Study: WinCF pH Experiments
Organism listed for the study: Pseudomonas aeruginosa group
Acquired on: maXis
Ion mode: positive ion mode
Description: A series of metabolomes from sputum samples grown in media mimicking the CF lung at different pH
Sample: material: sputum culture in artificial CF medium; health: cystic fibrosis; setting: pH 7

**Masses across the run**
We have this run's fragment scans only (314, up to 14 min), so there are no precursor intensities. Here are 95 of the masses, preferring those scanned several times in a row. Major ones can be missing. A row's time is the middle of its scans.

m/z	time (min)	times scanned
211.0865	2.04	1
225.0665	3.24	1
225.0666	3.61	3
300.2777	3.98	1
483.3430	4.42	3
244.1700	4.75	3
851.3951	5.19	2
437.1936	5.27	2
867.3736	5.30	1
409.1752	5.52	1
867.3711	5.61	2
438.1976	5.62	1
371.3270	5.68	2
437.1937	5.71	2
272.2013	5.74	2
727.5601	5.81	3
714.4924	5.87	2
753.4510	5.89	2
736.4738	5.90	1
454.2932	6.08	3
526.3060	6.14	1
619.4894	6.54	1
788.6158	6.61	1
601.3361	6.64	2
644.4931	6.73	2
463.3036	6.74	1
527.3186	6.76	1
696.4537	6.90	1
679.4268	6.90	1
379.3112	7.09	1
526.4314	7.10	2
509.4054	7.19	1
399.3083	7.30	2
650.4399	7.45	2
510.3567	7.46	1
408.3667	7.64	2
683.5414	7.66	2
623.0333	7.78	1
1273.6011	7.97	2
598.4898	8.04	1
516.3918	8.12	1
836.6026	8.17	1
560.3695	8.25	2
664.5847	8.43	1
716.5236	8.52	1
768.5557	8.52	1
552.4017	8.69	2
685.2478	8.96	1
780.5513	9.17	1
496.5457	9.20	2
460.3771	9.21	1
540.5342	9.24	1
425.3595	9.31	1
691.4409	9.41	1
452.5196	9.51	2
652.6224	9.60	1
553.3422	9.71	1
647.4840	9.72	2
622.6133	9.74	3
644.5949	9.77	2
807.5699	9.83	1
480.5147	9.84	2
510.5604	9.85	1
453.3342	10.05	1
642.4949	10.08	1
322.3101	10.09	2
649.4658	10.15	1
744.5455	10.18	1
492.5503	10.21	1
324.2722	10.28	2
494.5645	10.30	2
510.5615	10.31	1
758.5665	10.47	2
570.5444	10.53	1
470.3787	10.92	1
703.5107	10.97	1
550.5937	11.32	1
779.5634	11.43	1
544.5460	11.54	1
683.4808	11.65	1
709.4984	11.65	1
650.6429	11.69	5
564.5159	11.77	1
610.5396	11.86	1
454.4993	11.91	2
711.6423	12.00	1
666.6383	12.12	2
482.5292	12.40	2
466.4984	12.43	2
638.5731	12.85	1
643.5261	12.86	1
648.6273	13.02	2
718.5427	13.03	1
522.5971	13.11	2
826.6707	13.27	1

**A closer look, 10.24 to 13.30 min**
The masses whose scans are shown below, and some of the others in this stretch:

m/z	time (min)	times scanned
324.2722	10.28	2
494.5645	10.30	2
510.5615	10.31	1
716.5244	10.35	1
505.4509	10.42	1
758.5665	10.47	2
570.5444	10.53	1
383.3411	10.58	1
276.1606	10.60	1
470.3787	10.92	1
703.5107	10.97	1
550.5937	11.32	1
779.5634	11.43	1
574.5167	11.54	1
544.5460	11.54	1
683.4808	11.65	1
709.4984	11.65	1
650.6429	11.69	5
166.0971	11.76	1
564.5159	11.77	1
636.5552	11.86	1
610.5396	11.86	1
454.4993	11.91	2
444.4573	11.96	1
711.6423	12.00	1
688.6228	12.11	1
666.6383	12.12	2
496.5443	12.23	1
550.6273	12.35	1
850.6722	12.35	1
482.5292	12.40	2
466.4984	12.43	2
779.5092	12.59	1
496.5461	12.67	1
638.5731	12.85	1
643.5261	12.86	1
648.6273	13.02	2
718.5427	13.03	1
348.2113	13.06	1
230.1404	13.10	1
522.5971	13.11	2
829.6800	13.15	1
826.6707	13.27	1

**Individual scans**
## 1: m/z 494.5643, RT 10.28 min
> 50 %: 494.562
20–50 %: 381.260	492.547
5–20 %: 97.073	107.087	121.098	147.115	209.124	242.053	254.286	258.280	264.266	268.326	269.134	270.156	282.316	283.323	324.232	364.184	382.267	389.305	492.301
Tentative composition C34H72N+. A better scan would help confirm this.

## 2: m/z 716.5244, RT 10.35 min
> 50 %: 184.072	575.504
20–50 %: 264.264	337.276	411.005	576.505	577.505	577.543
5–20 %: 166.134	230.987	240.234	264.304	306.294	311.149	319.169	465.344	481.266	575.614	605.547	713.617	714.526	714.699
Assigned ions: 575.504 C37H67O4+, 319.169 C22H23O2+, 184.072 C5H15NO4P+. Tentative composition C39H75NO8P+. Estimated probability 0.75.

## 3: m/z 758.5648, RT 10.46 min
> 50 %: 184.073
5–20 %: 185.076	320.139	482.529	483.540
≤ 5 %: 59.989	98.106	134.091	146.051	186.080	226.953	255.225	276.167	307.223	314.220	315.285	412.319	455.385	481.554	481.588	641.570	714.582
Assigned product ions: 482.529 C32H68NO+, 184.073 C5H15NO4P+. Tentative composition C42H81NO8P+. Estimated probability 0.65.

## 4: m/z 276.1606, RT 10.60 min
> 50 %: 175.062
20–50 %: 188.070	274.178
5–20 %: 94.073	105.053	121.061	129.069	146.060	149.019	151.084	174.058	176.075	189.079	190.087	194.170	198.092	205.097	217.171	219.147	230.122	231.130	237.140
Assigned product ions: 198.092 C13H12NO+, 190.087 C11H12NO2+, 188.070 C11H10NO2+, 146.060 C9H8NO+, 129.069 C10H9+. Likely formula C16H21NO3 ([M+H]+, ion C16H22NO3+). Estimated probability 0.83.

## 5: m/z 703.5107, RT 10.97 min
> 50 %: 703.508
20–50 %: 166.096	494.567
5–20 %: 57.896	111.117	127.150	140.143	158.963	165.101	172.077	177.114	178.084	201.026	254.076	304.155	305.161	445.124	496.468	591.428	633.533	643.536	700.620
Tentative composition C40H72NaO8+. This ion alone may not settle the call.

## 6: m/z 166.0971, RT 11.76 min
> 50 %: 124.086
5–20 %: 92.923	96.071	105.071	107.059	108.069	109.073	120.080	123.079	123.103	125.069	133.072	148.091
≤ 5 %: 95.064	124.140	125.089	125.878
Likely formula C8H11N3O ([M+H]+, ion C8H12N3O+). Estimated probability 0.94.
Chance of each structure for C8H11N3O [M+H]+:
- CC(=O)Nc1nc(N)ccc1C (in silico), p=7%
- CC(=O)Nc1cc(C)cc(N)n1 (in silico), p=7%
- CC(=O)Nc1ccc(C)c(N)n1 (in silico), p=6%
- something else, p=80%

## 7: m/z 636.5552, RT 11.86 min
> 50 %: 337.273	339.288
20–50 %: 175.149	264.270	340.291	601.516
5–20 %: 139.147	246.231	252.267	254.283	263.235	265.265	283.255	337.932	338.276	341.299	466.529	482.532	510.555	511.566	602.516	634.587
Fragment formulas: 339.288 C21H39O3+, 337.273 C21H37O3+. Composition C39H74NO5+; not identified further. Estimated probability 0.98.

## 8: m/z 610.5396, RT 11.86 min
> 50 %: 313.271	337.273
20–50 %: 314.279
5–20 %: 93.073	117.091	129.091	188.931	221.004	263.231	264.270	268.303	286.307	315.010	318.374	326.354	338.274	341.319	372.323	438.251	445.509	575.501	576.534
Fragments: 337.273 C21H37O3+, 313.271 C19H37O3+, 264.270 C18H34N+. The fragments point to diacylglycerol: DG 16:0_18:2, C37H68O5, [M+NH4]+.

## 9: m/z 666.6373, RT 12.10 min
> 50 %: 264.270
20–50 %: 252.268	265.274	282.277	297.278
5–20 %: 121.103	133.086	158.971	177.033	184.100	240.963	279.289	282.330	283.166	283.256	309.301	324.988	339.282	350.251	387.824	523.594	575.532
Fragments: 297.278 C19H37O2+, 264.270 C18H34N+, 252.268 C17H34N+. Likely the lipid Cer 42:1;O3 (C42H83NO4, [M+H]+). Estimated probability 0.75.

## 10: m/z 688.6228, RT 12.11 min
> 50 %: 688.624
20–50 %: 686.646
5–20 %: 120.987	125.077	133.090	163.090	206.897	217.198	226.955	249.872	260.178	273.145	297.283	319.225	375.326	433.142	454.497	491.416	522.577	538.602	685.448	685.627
Comes out with scan 9, and together they fit one molecule, C42H83NO4, as [M+H]+ there and [M+Na]+ here. That would make the ion C42H83NNaO4+.

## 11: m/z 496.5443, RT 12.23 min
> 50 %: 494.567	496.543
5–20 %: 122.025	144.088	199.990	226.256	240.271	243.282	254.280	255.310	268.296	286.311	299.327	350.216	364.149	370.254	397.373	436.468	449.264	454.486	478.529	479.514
Tentative composition C33H70NO+. Some main peaks are unassigned, so the spectrum may be mixed.

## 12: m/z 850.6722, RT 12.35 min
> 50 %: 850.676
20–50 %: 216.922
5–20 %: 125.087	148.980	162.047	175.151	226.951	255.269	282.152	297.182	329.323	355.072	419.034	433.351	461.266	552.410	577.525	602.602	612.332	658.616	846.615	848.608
Tentative composition C48H93NNaO9+. This ion alone may not settle the call.

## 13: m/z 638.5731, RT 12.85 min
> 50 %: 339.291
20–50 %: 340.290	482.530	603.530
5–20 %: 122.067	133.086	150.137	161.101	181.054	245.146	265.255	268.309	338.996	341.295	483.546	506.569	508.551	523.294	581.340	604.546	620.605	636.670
Peaks explained: 603.530 C39H71O4+, 482.530 C32H68NO+. Tentative composition C39H76NO5+.

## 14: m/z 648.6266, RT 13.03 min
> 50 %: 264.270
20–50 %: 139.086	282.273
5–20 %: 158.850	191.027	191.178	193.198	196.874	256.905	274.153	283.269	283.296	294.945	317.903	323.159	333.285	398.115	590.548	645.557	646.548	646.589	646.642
Assigned product ions: 590.548 C38H72NO3+, 264.270 C18H34N+. Likely the lipid Cer 42:2;O2 (C42H81NO3, [M+H]+). Estimated probability 0.75.

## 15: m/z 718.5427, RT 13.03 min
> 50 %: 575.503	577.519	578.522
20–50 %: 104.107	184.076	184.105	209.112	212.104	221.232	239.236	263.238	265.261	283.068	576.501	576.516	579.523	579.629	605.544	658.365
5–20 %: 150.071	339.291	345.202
Composition C39H77NO8P+; not identified further. A better scan would help confirm this.

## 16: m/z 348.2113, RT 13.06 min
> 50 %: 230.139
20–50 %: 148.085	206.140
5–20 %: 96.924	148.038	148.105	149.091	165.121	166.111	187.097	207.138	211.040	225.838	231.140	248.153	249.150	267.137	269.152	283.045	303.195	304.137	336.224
Small ions: 149.091 C5H13N2O3+.

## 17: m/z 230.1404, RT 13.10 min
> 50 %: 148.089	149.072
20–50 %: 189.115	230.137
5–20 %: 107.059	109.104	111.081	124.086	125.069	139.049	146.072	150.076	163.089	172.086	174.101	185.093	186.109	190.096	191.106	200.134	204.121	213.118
Tentative composition C12H16N5+. The call may need more than this one scan. Some main peaks are unassigned, so the spectrum may be mixed.

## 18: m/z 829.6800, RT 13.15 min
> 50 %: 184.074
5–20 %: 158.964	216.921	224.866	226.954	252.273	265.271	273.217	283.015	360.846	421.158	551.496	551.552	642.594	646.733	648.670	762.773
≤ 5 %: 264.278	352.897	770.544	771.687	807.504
Assigned product ions: 273.217 C14H29N2O3+, 184.074 C5H15NO4P+. Tentative composition C47H94N2O7P+. Estimated probability 0.83.

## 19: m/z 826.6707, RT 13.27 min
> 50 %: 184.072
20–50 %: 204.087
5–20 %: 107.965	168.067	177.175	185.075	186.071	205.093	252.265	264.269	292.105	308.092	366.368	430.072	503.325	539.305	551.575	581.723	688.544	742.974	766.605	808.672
Fragment formulas: 551.575 C37H75O2+, 184.072 C5H15NO4P+. [M+H]+ of PC O-40:3, C48H92NO7P (rule-based lipid annotation).

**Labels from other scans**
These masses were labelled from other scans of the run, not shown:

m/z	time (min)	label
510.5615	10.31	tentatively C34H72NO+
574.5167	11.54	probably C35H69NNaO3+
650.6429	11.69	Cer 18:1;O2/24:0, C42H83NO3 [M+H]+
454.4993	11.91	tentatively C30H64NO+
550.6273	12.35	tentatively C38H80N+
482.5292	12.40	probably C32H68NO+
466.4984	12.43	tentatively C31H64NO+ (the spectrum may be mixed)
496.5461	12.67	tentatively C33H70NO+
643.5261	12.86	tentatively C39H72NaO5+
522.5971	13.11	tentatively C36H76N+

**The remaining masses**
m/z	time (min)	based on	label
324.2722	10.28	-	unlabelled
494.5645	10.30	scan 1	tentatively C34H72N+
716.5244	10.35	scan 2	tentatively C39H75NO8P+
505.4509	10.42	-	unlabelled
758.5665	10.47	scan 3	tentatively C42H81NO8P+
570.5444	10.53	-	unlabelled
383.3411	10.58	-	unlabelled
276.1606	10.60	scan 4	probably C16H21NO3 [M+H]+
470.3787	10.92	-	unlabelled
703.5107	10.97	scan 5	tentatively C40H72NaO8+
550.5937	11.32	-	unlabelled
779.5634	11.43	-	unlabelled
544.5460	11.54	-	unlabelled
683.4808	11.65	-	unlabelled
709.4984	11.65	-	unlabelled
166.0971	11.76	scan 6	probably C8H11N3O [M+H]+
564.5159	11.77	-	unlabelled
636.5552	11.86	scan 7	C39H74NO5+
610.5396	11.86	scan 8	DG 16:0_18:2, C37H68O5 [M+NH4]+
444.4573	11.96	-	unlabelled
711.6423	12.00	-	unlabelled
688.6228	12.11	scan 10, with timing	probably [M+Na]+ of the molecule that gives 666.6383 (likely Cer 42:1;O3)
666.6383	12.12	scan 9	likely Cer 42:1;O3, C42H83NO4 [M+H]+
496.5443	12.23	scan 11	tentatively C33H70NO+ (the spectrum may be mixed)
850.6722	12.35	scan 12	tentatively C48H93NNaO9+
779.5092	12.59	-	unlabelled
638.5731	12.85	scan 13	tentatively C39H76NO5+
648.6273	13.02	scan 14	likely Cer 42:2;O2, C42H81NO3 [M+H]+
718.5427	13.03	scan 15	probably C39H77NO8P+
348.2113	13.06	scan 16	unlabelled
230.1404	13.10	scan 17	tentatively C12H16N5+ (the spectrum may be mixed)
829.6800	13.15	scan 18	tentatively C47H94N2O7P+
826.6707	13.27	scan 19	PC O-40:3, C48H92NO7P [M+H]+

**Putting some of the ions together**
- At 12.12 min, 2 masses probably come from one molecule, likely Cer 42:1;O3 (C42H83NO4): 666.6383 [M+H]+ and 688.6228 [M+Na]+.